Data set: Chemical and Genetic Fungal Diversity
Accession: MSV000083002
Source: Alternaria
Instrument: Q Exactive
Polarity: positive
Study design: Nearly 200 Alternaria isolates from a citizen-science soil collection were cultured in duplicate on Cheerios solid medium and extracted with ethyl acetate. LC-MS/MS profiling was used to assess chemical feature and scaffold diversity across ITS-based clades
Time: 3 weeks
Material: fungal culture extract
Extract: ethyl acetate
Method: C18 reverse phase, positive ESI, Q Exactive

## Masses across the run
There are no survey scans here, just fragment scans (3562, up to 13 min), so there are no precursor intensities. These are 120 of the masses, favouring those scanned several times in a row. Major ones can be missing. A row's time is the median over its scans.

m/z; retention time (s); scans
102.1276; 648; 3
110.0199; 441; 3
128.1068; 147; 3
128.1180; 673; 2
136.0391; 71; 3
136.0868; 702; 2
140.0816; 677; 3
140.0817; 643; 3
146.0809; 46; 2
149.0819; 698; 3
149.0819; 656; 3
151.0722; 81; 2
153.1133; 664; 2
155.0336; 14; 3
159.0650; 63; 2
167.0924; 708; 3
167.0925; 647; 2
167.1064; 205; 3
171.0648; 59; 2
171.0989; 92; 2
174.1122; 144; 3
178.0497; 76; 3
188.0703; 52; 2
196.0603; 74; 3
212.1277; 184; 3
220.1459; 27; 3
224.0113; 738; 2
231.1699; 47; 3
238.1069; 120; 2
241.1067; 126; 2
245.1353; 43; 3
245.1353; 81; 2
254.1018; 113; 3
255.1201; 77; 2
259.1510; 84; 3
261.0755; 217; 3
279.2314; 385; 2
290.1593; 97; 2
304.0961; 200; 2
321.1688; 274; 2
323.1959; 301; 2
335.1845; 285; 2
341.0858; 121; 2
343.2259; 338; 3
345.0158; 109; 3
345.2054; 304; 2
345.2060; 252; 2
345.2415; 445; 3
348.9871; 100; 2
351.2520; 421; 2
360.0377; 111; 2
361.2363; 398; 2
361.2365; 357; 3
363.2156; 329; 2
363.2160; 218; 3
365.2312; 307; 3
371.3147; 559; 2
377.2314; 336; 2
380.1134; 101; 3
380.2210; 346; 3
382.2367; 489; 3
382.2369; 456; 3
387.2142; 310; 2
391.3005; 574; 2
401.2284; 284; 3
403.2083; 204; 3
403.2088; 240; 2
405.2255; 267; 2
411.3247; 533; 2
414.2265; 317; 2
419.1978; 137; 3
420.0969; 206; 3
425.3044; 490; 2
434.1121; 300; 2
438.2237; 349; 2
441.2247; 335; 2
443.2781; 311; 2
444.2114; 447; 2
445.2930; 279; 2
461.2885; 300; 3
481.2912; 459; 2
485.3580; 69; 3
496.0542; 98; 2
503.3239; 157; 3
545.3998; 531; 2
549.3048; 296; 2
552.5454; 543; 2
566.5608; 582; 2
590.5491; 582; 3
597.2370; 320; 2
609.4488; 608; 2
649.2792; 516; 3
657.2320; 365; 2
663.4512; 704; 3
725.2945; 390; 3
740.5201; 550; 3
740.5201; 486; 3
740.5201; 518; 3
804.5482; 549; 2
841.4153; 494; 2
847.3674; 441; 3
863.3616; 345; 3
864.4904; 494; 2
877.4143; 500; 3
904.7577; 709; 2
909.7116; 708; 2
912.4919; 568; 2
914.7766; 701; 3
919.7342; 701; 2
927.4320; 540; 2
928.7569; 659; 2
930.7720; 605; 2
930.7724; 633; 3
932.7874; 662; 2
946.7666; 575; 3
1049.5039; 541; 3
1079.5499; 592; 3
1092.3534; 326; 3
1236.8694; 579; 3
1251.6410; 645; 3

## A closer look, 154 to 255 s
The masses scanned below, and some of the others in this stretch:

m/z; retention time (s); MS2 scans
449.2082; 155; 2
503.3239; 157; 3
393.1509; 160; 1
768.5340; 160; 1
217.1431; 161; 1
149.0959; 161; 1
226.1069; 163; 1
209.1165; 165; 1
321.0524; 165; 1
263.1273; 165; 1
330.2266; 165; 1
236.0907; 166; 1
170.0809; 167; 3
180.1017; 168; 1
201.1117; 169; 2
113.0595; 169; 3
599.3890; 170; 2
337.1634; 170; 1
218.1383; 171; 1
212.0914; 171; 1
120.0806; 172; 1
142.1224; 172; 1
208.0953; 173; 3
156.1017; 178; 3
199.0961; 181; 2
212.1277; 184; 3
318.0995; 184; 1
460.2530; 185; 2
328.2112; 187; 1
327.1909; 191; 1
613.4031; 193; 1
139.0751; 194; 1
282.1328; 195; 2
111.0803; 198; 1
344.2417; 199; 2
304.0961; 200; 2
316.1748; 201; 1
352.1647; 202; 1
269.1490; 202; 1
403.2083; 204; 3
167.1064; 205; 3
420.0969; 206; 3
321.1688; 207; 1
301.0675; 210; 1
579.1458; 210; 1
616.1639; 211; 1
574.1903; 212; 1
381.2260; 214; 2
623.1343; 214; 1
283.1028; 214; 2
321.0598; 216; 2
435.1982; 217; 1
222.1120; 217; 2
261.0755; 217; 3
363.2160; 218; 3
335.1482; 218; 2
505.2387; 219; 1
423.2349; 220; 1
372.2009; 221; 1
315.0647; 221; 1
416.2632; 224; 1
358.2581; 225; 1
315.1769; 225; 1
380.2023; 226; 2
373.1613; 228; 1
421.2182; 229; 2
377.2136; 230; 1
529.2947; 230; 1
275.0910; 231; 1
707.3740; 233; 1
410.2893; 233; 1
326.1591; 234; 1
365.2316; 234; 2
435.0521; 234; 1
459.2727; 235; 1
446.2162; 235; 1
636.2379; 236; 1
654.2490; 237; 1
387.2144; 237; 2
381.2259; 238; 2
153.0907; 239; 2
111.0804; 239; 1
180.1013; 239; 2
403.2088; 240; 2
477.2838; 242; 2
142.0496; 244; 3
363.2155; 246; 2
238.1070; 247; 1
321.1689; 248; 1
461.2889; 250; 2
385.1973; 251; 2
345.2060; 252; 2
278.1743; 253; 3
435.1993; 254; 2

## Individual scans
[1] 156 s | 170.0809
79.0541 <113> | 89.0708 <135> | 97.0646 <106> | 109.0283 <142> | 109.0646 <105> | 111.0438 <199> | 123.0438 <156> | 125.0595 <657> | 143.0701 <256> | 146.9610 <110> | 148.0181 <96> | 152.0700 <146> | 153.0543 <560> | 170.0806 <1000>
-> The ion is C8H12NO3+.
Annotated peaks:
- 79.0541 = C6H7+ (loss of C2H5NO3)
- 97.0646 = C6H9O+ (loss of C2H3NO2)
- 109.0283 = C6H5O2+ (loss of C2H7NO)
- 109.0646 = C7H9O+ (loss of CH3NO2)
- 111.0438 = C6H7O2+ (loss of C2H5NO)
- 123.0438 = C7H7O2+ (loss of CH5NO)
- 125.0595 = C7H9O2+ (loss of CH3NO)
- 143.0701 = C7H11O3+ (loss of HCN)
- 152.0700 = C8H10NO2+ (loss of H2O)
- 153.0543 = C8H9O3+ (loss of NH3)
- 170.0806 = C8H12NO3+ precursor

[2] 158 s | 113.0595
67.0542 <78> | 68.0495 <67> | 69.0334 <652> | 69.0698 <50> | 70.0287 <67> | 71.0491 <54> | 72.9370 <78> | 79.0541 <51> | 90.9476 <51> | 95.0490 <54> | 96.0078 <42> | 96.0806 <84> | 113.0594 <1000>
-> The ion is C6H9O2+.
Candidates for C6H10O3 [M+H-H2O]+, with the chance of each:
- 14% (Hydroxyethyl)methacrylate, C=C(C)C(=O)OCCO
- 86% none of these
Annotated peaks:
- 67.0542 = C5H7+ (loss of CH2O2)
- 69.0334 = C4H5O+ (loss of C2H4O)
- 69.0698 = C5H9+ (loss of CO2)
- 71.0491 = C4H7O+ (loss of C2H2O)
- 95.0490 = C6H7O+ (loss of H2O)
- 113.0594 = C6H9O2+ precursor

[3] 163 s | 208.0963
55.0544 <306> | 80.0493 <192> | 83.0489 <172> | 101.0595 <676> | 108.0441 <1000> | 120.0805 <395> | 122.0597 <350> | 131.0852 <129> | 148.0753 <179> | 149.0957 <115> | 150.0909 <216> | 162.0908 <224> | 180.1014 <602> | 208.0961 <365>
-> The ion is C11H14NO3+.
Annotated peaks:
- 55.0544 = C4H7+
- 80.0493 = C5H6N+
- 83.0489 = C5H7O+
- 101.0595 = C5H9O2+
- 108.0441 = C6H6NO+
- 120.0805 = C8H10N+ (loss of C3H4O3)
- 122.0597 = C7H8NO+ (loss of C4H6O2)
- 131.0852 = C10H11+ (loss of CH3NO3)
- 148.0753 = C9H10NO+ (loss of C2H4O2)
- 149.0957 = C10H13O+ (loss of CHNO2)
- 150.0909 = C9H12NO+ (loss of C2H2O2)
- 162.0908 = C10H12NO+ (loss of CH2O2)
- 180.1014 = C10H14NO2+ (loss of CO)
- 208.0961 = C11H14NO3+ precursor

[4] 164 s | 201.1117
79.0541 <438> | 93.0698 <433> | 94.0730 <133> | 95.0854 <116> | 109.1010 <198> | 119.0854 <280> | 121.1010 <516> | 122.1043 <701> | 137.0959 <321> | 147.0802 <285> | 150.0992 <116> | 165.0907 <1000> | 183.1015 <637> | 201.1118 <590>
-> Likely formula C10H16O4 ([M+H]+, ion C10H17O4+).
Annotated peaks:
- 79.0541 = C6H7+
- 93.0698 = C7H9+
- 95.0854 = C7H11+
- 109.1010 = C8H13+ (loss of C2H4O4)
- 119.0854 = C9H11+
- 121.1010 = C9H13+ (loss of CH4O4)
- 137.0959 = C9H13O+ (loss of CH2O2 + H2O)
- 147.0802 = C10H11O+ (loss of 3 H2O)
- 165.0907 = C10H13O2+ (loss of 2 H2O)
- 183.1015 = C10H15O3+ (loss of H2O)
- 201.1118 = C10H17O4+ precursor

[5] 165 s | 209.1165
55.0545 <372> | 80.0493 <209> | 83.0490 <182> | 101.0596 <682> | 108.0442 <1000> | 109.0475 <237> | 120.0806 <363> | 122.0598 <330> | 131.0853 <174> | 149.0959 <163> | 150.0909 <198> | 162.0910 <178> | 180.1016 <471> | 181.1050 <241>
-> Mass differences fit C2H4O2 to 149.0959. Fragments with one fitting formula: 150.0909 C9H12NO+, 149.0959 C10H13O+, 131.0853 C10H11+, 101.0596 C5H9O2+, 83.0490 C5H7O+, 55.0545 C4H7+. Formula: undetermined. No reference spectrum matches.

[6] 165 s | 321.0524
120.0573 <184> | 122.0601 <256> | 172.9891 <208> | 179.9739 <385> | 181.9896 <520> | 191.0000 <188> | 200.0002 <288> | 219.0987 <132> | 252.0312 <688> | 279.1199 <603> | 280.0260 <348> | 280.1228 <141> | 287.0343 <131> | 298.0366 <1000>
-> Reads as iron adduct ion (FeC13H17N2O4+).

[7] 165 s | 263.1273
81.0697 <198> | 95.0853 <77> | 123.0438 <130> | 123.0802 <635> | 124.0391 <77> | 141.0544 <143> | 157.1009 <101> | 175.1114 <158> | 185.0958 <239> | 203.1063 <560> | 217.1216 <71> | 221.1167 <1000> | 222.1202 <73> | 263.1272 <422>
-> The ion is C15H19O4+.
Annotated peaks:
- 81.0697 = C6H9+
- 95.0853 = C7H11+
- 123.0438 = C7H7O2+
- 123.0802 = C8H11O+
- 141.0544 = C7H9O3+
- 157.1009 = C12H13+
- 175.1114 = C12H15O+ (loss of C3H4O3)
- 185.0958 = C13H13O+ (loss of C2H6O3)
- 203.1063 = C13H15O2+ (loss of C2H4O2)
- 217.1216 = C14H17O2+ (loss of CH2O2)
- 221.1167 = C13H17O3+ (loss of C2H2O)
- 263.1272 = C15H19O4+ precursor

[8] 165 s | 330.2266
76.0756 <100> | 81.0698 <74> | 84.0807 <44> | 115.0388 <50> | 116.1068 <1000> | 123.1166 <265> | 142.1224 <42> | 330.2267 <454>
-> Likely formula C17H31NO5 ([M+H]+, ion C17H32NO5+). Likely class: Fatty Acyls.
Candidates for C17H31NO5 [M+H]+, with the chance of each:
- 9% COCCN1C(C)(C)CC(OC(=O)CCCC(=O)O)CC1(C)C (in silico)
- 6% COCCN1C(C)(C)CC(OC(=O)CCC(=O)OC)CC1(C)C (in silico)
- 85% none of these
Annotated peaks:
- 76.0756 = C3H10NO+
- 81.0698 = C6H9+
- 84.0807 = C5H10N+
- 115.0388 = C5H7O3+
- 116.1068 = C6H14NO+
- 123.1166 = C9H15+
- 142.1224 = C8H16NO+
- 330.2267 = C17H32NO5+ precursor

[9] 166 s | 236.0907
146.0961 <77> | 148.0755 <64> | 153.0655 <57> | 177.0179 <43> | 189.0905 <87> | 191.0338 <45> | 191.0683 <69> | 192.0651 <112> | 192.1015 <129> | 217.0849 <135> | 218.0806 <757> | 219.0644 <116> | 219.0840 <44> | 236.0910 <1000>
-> The ion is C12H14NO4+.
Annotated peaks:
- 146.0961 = C10H12N+ (loss of C2H2O4)
- 148.0755 = C9H10NO+ (loss of C3H4O3)
- 177.0179 = C9H5O4+ (loss of C3H9N)
- 191.0338 = C10H7O4+ (loss of C2H7N)
- 192.0651 = C10H10NO3+ (loss of C2H4O)
- 192.1015 = C11H14NO2+ (loss of CO2)
- 218.0806 = C12H12NO3+ (loss of H2O)
- 219.0644 = C12H11O4+ (loss of NH3)
- 236.0910 = C12H14NO4+ precursor

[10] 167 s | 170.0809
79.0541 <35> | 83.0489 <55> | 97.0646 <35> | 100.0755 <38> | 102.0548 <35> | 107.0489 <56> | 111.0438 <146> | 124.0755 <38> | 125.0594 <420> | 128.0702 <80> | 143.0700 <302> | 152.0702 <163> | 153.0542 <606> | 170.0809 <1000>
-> The ion is C8H12NO3+.
Annotated peaks:
- 79.0541 = C6H7+ (loss of C2H5NO3)
- 83.0489 = C5H7O+ (loss of C3H5NO2)
- 97.0646 = C6H9O+ (loss of C2H3NO2)
- 100.0755 = C5H10NO+ (loss of C3H2O2)
- 102.0548 = C4H8NO2+ (loss of C4H4O)
- 107.0489 = C7H7O+ (loss of CH5NO2)
- 111.0438 = C6H7O2+ (loss of C2H5NO)
- 124.0755 = C7H10NO+ (loss of CH2O2)
- 125.0594 = C7H9O2+ (loss of CH3NO)
- 128.0702 = C6H10NO2+ (loss of C2H2O)
- 143.0700 = C7H11O3+ (loss of HCN)
- 152.0702 = C8H10NO2+ (loss of H2O)
- 153.0542 = C8H9O3+ (loss of NH3)
- 170.0809 = C8H12NO3+ precursor

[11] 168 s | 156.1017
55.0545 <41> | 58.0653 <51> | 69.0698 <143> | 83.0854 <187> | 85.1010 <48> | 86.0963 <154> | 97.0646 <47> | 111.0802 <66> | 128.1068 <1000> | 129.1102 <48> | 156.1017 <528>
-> Likely formula C8H13NO2 ([M+H]+, ion C8H14NO2+).
Candidates for C8H13NO2 [M+H]+, with the chance of each:
- 9% Bemegride, CCC1(C)CC(=O)NC(=O)C1
- 9% 3-hydroxy-2-(2-methylpropyl)-1,2-dihydropyrrol-5-one, CC(C)CC1NC(=O)C=C1O
- 9% 3-butan-2-ylpyrrolidine-2,5-dione, CCC(C)C1CC(=O)NC1=O
- 73% none of these
Annotated peaks:
- 55.0545 = C4H7+
- 58.0653 = C3H8N+ (loss of C5H6O2)
- 69.0698 = C5H9+ (loss of C3H5NO2)
- 83.0854 = C6H11+ (loss of C2H3NO2)
- 85.1010 = C6H13+ (loss of C2HNO2)
- 86.0963 = C5H12N+ (loss of C3H2O2)
- 97.0646 = C6H9O+ (loss of C2H5NO)
- 111.0802 = C7H11O+ (loss of CH3NO)
- 128.1068 = C7H14NO+ (loss of CO)
- 156.1017 = C8H14NO2+ precursor

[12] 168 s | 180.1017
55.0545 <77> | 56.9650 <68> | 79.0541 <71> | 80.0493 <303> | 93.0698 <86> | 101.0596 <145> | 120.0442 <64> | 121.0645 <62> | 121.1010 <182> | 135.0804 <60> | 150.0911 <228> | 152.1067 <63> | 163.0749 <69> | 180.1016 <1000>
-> The ion is C10H14NO2+.
Annotated peaks:
- 55.0545 = C4H7+
- 79.0541 = C6H7+
- 80.0493 = C5H6N+
- 93.0698 = C7H9+ (loss of C3H5NO2)
- 101.0596 = C5H9O2+ (loss of C5H5N)
- 120.0442 = C7H6NO+ (loss of C3H8O)
- 121.0645 = C8H9O+ (loss of C2H5NO)
- 121.1010 = C9H13+ (loss of CHNO2)
- 135.0804 = C9H11O+ (loss of CH3NO)
- 150.0911 = C9H12NO+ (loss of CH2O)
- 152.1067 = C9H14NO+ (loss of CO)
- 163.0749 = C10H11O2+ (loss of NH3)
- 180.1016 = C10H14NO2+ precursor

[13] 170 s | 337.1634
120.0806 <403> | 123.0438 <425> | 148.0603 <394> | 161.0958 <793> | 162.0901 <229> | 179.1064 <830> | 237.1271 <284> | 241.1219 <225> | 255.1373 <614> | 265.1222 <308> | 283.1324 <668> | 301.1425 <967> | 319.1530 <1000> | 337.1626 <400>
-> C18H25O6+ fits the precursor's mass; [M+H]+ of C18H24O6. Structure not assigned.
Annotated peaks:
- 123.0438 = C7H7O2+
- 161.0958 = C11H13O+
- 179.1064 = C11H15O2+
- 237.1271 = C17H17O+
- 241.1219 = C16H17O2+
- 255.1373 = C17H19O2+
- 265.1222 = C18H17O2+
- 283.1324 = C18H19O3+ (loss of 3 H2O)
- 301.1425 = C18H21O4+ (loss of 2 H2O)
- 319.1530 = C18H23O5+ (loss of H2O)
- 337.1626 = C18H25O6+ precursor

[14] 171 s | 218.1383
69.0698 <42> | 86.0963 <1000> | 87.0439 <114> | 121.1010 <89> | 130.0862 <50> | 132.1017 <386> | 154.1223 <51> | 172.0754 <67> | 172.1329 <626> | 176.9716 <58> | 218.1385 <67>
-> The ion is C10H20NO4+. Likely class: Carboxylic acids and derivatives.
Annotated peaks:
- 69.0698 = C5H9+
- 86.0963 = C5H12N+
- 87.0439 = C4H7O2+
- 121.1010 = C9H13+
- 130.0862 = C6H12NO2+ (loss of C4H8O2)
- 132.1017 = C6H14NO2+ (loss of C4H6O2)
- 154.1223 = C9H16NO+ (loss of CH2O2 + H2O)
- 172.1329 = C9H18NO2+ (loss of CH2O2)
- 218.1385 = C10H20NO4+ precursor

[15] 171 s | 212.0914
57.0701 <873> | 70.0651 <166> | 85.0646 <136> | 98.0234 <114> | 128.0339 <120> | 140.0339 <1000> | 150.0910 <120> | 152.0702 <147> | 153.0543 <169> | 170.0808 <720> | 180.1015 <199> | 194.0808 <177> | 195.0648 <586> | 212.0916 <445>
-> The ion is C10H14NO4+.
Annotated peaks:
- 57.0701 = C4H9+
- 70.0651 = C4H8N+
- 85.0646 = C5H9O+
- 98.0234 = C4H4NO2+
- 128.0339 = C5H6NO3+ (loss of C5H8O)
- 140.0339 = C6H6NO3+ (loss of C4H8O)
- 150.0910 = C9H12NO+ (loss of CH2O3)
- 152.0702 = C8H10NO2+ (loss of C2H4O2)
- 153.0543 = C8H9O3+ (loss of C2H5NO)
- 170.0808 = C8H12NO3+ (loss of C2H2O)
- 194.0808 = C10H12NO3+ (loss of H2O)
- 195.0648 = C10H11O4+ (loss of NH3)
- 212.0916 = C10H14NO4+ precursor

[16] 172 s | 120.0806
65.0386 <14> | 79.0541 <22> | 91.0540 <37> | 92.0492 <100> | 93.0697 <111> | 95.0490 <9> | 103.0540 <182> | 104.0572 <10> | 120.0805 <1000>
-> The ion is C8H10N+.
Annotated peaks:
- 65.0386 = C5H5+ (loss of C3H5N)
- 79.0541 = C6H7+ (loss of C2H3N)
- 91.0540 = C7H7+ (loss of CH3N)
- 92.0492 = C6H6N+ (loss of C2H4)
- 93.0697 = C7H9+ (loss of HCN)
- 103.0540 = C8H7+ (loss of NH3)
- 120.0805 = C8H10N+ precursor

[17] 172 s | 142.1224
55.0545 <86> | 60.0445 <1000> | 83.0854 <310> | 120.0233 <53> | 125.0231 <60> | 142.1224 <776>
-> Likely formula C8H15NO ([M+H]+, ion C8H16NO+).
Candidates for C8H15NO [M+H]+, with the chance of each:
- 47% N-Cyclohexylacetamide, CC(=O)NC1CCCCC1
- 53% none of these
Annotated peaks:
- 55.0545 = C4H7+ (loss of C4H9NO)
- 60.0445 = C2H6NO+ (loss of C6H10)
- 83.0854 = C6H11+ (loss of C2H5NO)
- 142.1224 = C8H16NO+ precursor

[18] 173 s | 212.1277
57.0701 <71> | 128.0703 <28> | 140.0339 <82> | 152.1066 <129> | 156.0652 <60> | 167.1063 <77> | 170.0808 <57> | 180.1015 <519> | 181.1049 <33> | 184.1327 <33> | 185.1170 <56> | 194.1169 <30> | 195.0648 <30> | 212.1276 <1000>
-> Likely formula C11H17NO3 ([M+H]+, ion C11H18NO3+).
Annotated peaks:
- 57.0701 = C4H9+
- 128.0703 = C6H10NO2+ (loss of C5H8O)
- 140.0339 = C6H6NO3+ (loss of C5H12)
- 152.1066 = C9H14NO+ (loss of C2H4O2)
- 156.0652 = C7H10NO3+ (loss of C4H8)
- 167.1063 = C10H15O2+ (loss of CH3NO)
- 170.0808 = C8H12NO3+ (loss of C3H6)
- 180.1015 = C10H14NO2+ (loss of CH4O)
- 184.1327 = C10H18NO2+ (loss of CO)
- 185.1170 = C10H17O3+ (loss of HCN)
- 194.1169 = C11H16NO2+ (loss of H2O)
- 212.1276 = C11H18NO3+ precursor

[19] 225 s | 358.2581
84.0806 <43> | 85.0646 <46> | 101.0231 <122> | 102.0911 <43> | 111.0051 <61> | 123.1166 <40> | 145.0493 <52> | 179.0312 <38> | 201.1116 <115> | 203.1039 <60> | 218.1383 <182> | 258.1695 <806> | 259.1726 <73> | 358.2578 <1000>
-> Likely formula C19H35NO5 ([M+H]+, ion C19H36NO5+).
Candidates for C19H35NO5 [M+H]+, with the chance of each:
- 20% CCCCOC(=O)CCC(=O)OCCN1C(C)(C)CC(O)CC1(C)C (in silico)
- 3% CC(C)COC(=O)CCC(=O)OCCN1C(C)(C)CC(O)CC1(C)C (in silico)
- 77% none of these
Annotated peaks:
- 84.0806 = C5H10N+
- 85.0646 = C5H9O+
- 101.0231 = C4H5O3+
- 102.0911 = C5H12NO+
- 123.1166 = C9H15+
- 145.0493 = C6H9O4+
- 201.1116 = C10H17O4+
- 218.1383 = C10H20NO4+
- 258.1695 = C13H24NO4+
- 358.2578 = C19H36NO5+ precursor

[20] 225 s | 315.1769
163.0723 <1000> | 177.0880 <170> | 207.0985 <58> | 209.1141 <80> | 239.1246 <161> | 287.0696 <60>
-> The ion is C12H23N6O4+. Another ion of the same compound would help confirm this.
Annotated peaks:
- 163.0723 = C6H7N6+
- 209.1141 = C8H13N6O+
- 239.1246 = C9H15N6O2+ (loss of C3H8O2)

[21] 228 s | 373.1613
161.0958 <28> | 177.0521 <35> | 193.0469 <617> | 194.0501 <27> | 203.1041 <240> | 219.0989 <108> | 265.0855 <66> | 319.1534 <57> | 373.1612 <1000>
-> Likely formula C19H26O6 ([M+Na]+, ion C19H26NaO6+).
Annotated peaks:
- 161.0958 = C11H13O+
- 177.0521 = C8H10NaO3+
- 193.0469 = C8H10NaO4+
- 203.1041 = C11H16NaO2+
- 219.0989 = C11H16NaO3+
- 319.1534 = C18H23O5+ (loss of CH3NaO)
- 373.1612 = C19H26NaO6+ precursor

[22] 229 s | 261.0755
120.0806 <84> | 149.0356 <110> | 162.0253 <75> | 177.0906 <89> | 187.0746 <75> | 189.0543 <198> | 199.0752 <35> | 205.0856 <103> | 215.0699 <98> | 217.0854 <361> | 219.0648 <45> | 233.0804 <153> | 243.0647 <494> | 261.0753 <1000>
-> Formula only (level 4): ion C14H13O5+; adduct uncertain.
Annotated peaks:
- 177.0906 = C11H13O2+ (loss of C3O3)
- 187.0746 = C12H11O2+ (loss of C2H2O3)
- 189.0543 = C11H9O3+ (loss of C3H4O2)
- 199.0752 = C13H11O2+ (loss of CH2O3)
- 205.0856 = C12H13O3+ (loss of C2O2)
- 215.0699 = C13H11O3+ (loss of CH2O2)
- 217.0854 = C13H13O3+ (loss of CO2)
- 219.0648 = C12H11O4+ (loss of C2H2O)
- 233.0804 = C13H13O4+ (loss of CO)
- 243.0647 = C14H11O4+ (loss of H2O)
- 261.0753 = C14H13O5+ precursor

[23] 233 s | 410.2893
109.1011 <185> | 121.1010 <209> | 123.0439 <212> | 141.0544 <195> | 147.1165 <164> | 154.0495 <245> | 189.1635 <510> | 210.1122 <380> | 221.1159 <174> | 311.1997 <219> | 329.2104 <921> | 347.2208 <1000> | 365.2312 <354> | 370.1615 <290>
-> The ion is C23H40NO5+. Likely class: Prenol lipids.
Annotated peaks:
- 109.1011 = C8H13+
- 121.1010 = C9H13+
- 123.0439 = C7H7O2+
- 141.0544 = C7H9O3+
- 147.1165 = C11H15+
- 154.0495 = C7H8NO3+
- 189.1635 = C14H21+
- 210.1122 = C11H16NO3+
- 221.1159 = C13H17O3+
- 311.1997 = C21H27O2+
- 329.2104 = C21H29O3+
- 347.2208 = C21H31O4+
- 365.2312 = C21H33O5+ (loss of C2H7N)

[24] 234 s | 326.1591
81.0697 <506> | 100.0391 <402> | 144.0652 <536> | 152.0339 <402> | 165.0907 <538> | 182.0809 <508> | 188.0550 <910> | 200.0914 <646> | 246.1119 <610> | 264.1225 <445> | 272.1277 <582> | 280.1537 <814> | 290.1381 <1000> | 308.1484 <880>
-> Likely formula C16H23NO6 ([M+H]+, ion C16H24NO6+).
Annotated peaks:
- 81.0697 = C6H9+
- 100.0391 = C4H6NO2+
- 144.0652 = C6H10NO3+
- 152.0339 = C7H6NO3+
- 165.0907 = C10H13O2+
- 182.0809 = C9H12NO3+
- 188.0550 = C7H10NO5+
- 200.0914 = C9H14NO4+
- 246.1119 = C14H16NO3+
- 264.1225 = C14H18NO4+ (loss of C2H6O2)
- 272.1277 = C16H18NO3+ (loss of 3 H2O)
- 280.1537 = C15H22NO4+ (loss of CH2O2)
- 290.1381 = C16H20NO4+ (loss of 2 H2O)
- 308.1484 = C16H22NO5+ (loss of H2O)

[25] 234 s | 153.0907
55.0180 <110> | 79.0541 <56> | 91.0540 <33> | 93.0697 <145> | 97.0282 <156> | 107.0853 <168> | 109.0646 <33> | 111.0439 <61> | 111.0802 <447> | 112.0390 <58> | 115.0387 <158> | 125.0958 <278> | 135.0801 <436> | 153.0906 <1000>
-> The ion is C9H13O2+.
Annotated peaks:
- 55.0180 = C3H3O+ (loss of C6H10O)
- 79.0541 = C6H7+ (loss of C3H6O2)
- 91.0540 = C7H7+ (loss of C2H6O2)
- 93.0697 = C7H9+ (loss of C2H4O2)
- 97.0282 = C5H5O2+ (loss of C4H8)
- 107.0853 = C8H11+ (loss of CH2O2)
- 109.0646 = C7H9O+ (loss of C2H4O)
- 111.0439 = C6H7O2+ (loss of C3H6)
- 111.0802 = C7H11O+ (loss of C2H2O)
- 125.0958 = C8H13O+ (loss of CO)
- 135.0801 = C9H11O+ (loss of H2O)
- 153.0906 = C9H13O2+ precursor

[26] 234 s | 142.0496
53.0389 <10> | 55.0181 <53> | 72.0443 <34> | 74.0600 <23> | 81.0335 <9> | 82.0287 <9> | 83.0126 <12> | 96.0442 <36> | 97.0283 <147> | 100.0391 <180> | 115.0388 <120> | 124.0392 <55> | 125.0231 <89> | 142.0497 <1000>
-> The ion is C6H8NO3+.
Annotated peaks:
- 53.0389 = C4H5+ (loss of C2H3NO3)
- 55.0181 = C3H3O+ (loss of C3H5NO2)
- 72.0443 = C3H6NO+ (loss of C3H2O2)
- 81.0335 = C5H5O+ (loss of CH3NO2)
- 82.0287 = C4H4NO+ (loss of C2H4O2)
- 83.0126 = C4H3O2+ (loss of C2H5NO)
- 96.0442 = C5H6NO+ (loss of CH2O2)
- 97.0283 = C5H5O2+ (loss of CH3NO)
- 100.0391 = C4H6NO2+ (loss of C2H2O)
- 115.0388 = C5H7O3+ (loss of HCN)
- 124.0392 = C6H6NO2+ (loss of H2O)
- 125.0231 = C6H5O3+ (loss of NH3)
- 142.0497 = C6H8NO3+ precursor

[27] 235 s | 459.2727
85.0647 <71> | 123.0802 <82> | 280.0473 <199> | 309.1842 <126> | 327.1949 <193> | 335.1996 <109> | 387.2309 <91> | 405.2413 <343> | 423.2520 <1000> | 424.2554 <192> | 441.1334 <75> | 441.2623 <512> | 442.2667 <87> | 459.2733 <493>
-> The ion is C27H39O6+.
Annotated peaks:
- 85.0647 = C5H9O+
- 123.0802 = C8H11O+
- 309.1842 = C21H25O2+
- 327.1949 = C21H27O3+
- 387.2309 = C27H31O2+
- 405.2413 = C27H33O3+ (loss of 3 H2O)
- 423.2520 = C27H35O4+ (loss of 2 H2O)
- 441.2623 = C27H37O5+ (loss of H2O)
- 459.2733 = C27H39O6+ precursor

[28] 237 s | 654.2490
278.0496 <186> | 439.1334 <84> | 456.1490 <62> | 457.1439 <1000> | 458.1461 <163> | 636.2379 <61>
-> Ion C28H35F3N7O8+; neutral C28H34F3N7O8, RDBE 14; structure open.
Annotated peaks:
- 278.0496 = C8H7F3N5O3+
- 636.2379 = C28H33F3N7O7+ (loss of H2O)

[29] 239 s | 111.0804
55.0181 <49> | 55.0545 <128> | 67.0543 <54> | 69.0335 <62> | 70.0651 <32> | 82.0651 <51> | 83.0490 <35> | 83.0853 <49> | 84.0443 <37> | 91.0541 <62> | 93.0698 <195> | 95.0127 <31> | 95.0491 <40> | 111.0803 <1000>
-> Level 4: C7H11O+.
Annotated peaks:
- 55.0181 = C3H3O+ (loss of C4H8)
- 55.0545 = C4H7+ (loss of C3H4O)
- 67.0543 = C5H7+ (loss of C2H4O)
- 69.0335 = C4H5O+ (loss of C3H6)
- 83.0490 = C5H7O+ (loss of C2H4)
- 83.0853 = C6H11+ (loss of CO)
- 93.0698 = C7H9+ (loss of H2O)
- 95.0491 = C6H7O+ (loss of CH4)
- 111.0803 = C7H11O+ precursor

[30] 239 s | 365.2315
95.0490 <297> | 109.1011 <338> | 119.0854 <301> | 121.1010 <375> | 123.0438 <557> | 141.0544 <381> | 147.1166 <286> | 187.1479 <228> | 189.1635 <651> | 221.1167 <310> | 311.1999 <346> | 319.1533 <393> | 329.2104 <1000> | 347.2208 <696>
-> The ion is C21H33O5+.
Annotated peaks:
- 95.0490 = C6H7O+
- 109.1011 = C8H13+
- 119.0854 = C9H11+
- 121.1010 = C9H13+
- 123.0438 = C7H7O2+
- 141.0544 = C7H9O3+
- 147.1166 = C11H15+
- 187.1479 = C14H19+
- 189.1635 = C14H21+
- 221.1167 = C13H17O3+
- 311.1999 = C21H27O2+ (loss of 3 H2O)
- 329.2104 = C21H29O3+ (loss of 2 H2O)
- 347.2208 = C21H31O4+ (loss of H2O)

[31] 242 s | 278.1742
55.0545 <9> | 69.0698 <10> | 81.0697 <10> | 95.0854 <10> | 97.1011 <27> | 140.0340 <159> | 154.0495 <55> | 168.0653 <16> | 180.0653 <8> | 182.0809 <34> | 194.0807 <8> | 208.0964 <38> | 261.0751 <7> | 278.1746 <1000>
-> Likely formula C16H23NO3 ([M+H]+, ion C16H24NO3+).
Candidates for C16H23NO3 [M+H]+, with the chance of each:
- 33% Cordypyridone B, C=CC1(C)CC(C)CC(C)C1c1c(O)ccn(O)c1=O
- 16% CC1CC(C)C2c3c(ccn(O)c3=O)OC(C)C2(C)C1
- 12% C=CCC1CC(C)CC(C)C1c1c(O)ccn(O)c1=O
- 10% Hypocrellutin A, CC1CC(C)C2c3c(ccn(O)c3=O)OC(C)(C1)C2C
- 29% none of these
Annotated peaks:
- 55.0545 = C4H7+
- 69.0698 = C5H9+
- 81.0697 = C6H9+
- 95.0854 = C7H11+
- 97.1011 = C7H13+
- 140.0340 = C6H6NO3+
- 154.0495 = C7H8NO3+
- 168.0653 = C8H10NO3+
- 180.0653 = C9H10NO3+ (loss of C7H14)
- 182.0809 = C9H12NO3+ (loss of C7H12)
- 194.0807 = C10H12NO3+ (loss of C6H12)
- 208.0964 = C11H14NO3+ (loss of C5H10)
- 278.1746 = C16H24NO3+ precursor

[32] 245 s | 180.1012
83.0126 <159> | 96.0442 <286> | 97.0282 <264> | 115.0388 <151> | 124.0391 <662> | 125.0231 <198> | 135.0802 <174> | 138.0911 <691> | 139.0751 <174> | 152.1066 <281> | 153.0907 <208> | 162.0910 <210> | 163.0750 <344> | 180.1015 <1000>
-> Ion formula probably C10H14NO2+.
Annotated peaks:
- 83.0126 = C4H3O2+ (loss of C6H11N)
- 96.0442 = C5H6NO+ (loss of C5H8O)
- 97.0282 = C5H5O2+ (loss of C5H9N)
- 124.0391 = C6H6NO2+ (loss of C4H8)
- 135.0802 = C9H11O+ (loss of CH3NO)
- 138.0911 = C8H12NO+ (loss of C2H2O)
- 139.0751 = C8H11O2+ (loss of C2H3N)
- 152.1066 = C9H14NO+ (loss of CO)
- 153.0907 = C9H13O2+ (loss of HCN)
- 162.0910 = C10H12NO+ (loss of H2O)
- 163.0750 = C10H11O2+ (loss of NH3)
- 180.1015 = C10H14NO2+ precursor

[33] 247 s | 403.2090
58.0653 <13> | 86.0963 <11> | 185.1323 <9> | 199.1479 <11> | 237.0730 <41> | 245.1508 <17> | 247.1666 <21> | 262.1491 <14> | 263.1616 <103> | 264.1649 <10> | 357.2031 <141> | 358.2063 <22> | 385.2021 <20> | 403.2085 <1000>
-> Likely formula C21H32O6 ([M+Na]+, ion C21H32NaO6+).
Annotated peaks:
- 185.1323 = C14H17+
- 199.1479 = C15H19+
- 237.0730 = C10H14NaO5+
- 245.1508 = C14H22NaO2+
- 247.1666 = C14H24NaO2+
- 263.1616 = C14H24NaO3+
- 357.2031 = C20H30NaO4+ (loss of CH2O2)
- 403.2085 = C21H32NaO6+ precursor

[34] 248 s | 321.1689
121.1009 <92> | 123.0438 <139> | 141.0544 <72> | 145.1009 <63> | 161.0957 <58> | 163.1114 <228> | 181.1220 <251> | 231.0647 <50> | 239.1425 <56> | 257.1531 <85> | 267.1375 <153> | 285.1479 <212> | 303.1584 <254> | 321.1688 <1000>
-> The ion is C18H25O5+.
Annotated peaks:
- 121.1009 = C9H13+
- 123.0438 = C7H7O2+
- 141.0544 = C7H9O3+
- 145.1009 = C11H13+
- 161.0957 = C11H13O+
- 163.1114 = C11H15O+
- 181.1220 = C11H17O2+
- 239.1425 = C17H19O+
- 257.1531 = C17H21O2+ (loss of CH2O2 + H2O)
- 267.1375 = C18H19O2+ (loss of 3 H2O)
- 285.1479 = C18H21O3+ (loss of 2 H2O)
- 303.1584 = C18H23O4+ (loss of H2O)
- 321.1688 = C18H25O5+ precursor

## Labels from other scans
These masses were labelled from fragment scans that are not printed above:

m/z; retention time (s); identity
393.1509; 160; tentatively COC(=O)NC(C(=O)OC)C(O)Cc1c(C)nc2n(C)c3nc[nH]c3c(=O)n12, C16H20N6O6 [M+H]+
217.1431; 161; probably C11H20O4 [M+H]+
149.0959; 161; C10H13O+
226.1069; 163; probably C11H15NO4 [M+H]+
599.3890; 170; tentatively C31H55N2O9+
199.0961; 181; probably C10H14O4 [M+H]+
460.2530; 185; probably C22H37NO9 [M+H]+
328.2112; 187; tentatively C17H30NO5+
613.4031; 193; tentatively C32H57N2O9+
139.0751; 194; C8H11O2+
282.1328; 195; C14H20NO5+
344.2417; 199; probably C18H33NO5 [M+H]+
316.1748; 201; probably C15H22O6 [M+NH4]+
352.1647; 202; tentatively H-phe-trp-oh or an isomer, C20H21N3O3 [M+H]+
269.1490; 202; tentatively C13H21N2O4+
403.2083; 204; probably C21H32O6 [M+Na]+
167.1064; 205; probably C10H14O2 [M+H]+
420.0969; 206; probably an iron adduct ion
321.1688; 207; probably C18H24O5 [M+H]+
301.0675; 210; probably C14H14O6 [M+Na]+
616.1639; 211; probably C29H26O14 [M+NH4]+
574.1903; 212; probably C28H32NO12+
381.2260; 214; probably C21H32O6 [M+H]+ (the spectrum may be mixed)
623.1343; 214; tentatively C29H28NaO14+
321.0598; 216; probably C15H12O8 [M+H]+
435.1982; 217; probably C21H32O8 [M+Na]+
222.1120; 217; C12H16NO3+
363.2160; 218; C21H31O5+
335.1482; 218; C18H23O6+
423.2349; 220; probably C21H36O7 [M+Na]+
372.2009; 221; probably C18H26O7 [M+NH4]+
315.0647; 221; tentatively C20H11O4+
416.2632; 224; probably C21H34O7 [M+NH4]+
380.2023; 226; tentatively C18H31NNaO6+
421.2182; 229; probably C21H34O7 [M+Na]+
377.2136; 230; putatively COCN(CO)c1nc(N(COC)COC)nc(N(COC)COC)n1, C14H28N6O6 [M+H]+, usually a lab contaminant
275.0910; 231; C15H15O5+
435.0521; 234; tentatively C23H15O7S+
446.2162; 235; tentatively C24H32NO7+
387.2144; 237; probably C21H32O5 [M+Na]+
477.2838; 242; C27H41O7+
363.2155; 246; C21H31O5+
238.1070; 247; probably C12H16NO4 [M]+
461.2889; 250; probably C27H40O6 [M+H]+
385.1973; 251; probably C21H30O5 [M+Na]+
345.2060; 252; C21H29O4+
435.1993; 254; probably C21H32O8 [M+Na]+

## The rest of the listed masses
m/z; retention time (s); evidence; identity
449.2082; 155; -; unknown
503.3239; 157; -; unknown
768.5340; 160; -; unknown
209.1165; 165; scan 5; unknown
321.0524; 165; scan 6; probably an iron adduct ion
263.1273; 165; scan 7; C15H19O4+
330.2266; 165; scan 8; probably C17H31NO5 [M+H]+
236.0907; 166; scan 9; C12H14NO4+
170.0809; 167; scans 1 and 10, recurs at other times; C8H12NO3+ (perhaps background, or a peak's tail)
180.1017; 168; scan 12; C10H14NO2+
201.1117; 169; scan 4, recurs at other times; probably C10H16O4 [M+H]+ (perhaps background, or a peak's tail)
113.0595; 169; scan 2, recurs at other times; C6H9O2+ (perhaps background, or a peak's tail)
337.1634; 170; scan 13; probably C18H24O6 [M+H]+
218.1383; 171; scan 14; C10H20NO4+
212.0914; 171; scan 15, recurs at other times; C10H14NO4+ (perhaps background, or a peak's tail)
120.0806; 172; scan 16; C8H10N+
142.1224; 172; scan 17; probably C8H15NO [M+H]+
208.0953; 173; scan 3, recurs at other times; C11H14NO3+ (perhaps background, or a peak's tail)
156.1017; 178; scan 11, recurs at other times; probably C8H13NO2 [M+H]+ (perhaps background, or a peak's tail)
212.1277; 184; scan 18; probably C11H17NO3 [M+H]+
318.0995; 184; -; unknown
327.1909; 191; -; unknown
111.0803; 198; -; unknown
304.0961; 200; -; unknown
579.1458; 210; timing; probably [2M+Na]+ of the molecule that gives 301.0675 (C14H14O6)
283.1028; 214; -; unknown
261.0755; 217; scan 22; C14H13O5+
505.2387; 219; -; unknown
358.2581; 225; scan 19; probably C19H35NO5 [M+H]+
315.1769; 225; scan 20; probably C12H23N6O4+
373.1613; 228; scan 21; probably C19H26O6 [M+Na]+
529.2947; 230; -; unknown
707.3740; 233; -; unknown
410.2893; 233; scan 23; C23H40NO5+
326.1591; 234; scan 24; probably C16H23NO6 [M+H]+
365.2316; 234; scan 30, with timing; probably [M+H]+ of the molecule that gives 387.2144 (C21H32O5)
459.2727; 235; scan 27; C27H39O6+
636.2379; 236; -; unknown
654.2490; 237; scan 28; C28H35F3N7O8+
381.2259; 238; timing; probably [M+H]+ of the molecule that gives 403.2088 (C21H32O6)
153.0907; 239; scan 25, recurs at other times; C9H13O2+ (perhaps background, or a peak's tail)
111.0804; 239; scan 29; C7H11O+
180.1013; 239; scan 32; tentatively C10H14NO2+
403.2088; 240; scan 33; probably C21H32O6 [M+Na]+
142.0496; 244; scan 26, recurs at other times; C6H8NO3+ (perhaps background, or a peak's tail)
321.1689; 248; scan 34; C18H25O5+
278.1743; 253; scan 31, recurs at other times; probably C16H23NO3 [M+H]+ (perhaps background, or a peak's tail)

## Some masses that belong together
- At 210 s, 2 masses probably come from one molecule, C14H14O6: 301.0675 [M+Na]+ and 579.1458 [2M+Na]+.
- At 237 s, 2 masses probably come from one molecule, C21H32O5: 387.2144 [M+Na]+ and 365.2316 [M+H]+.
- At 240 s, 2 masses probably come from one molecule, C21H32O6: 403.2088 [M+Na]+ and 381.2259 [M+H]+.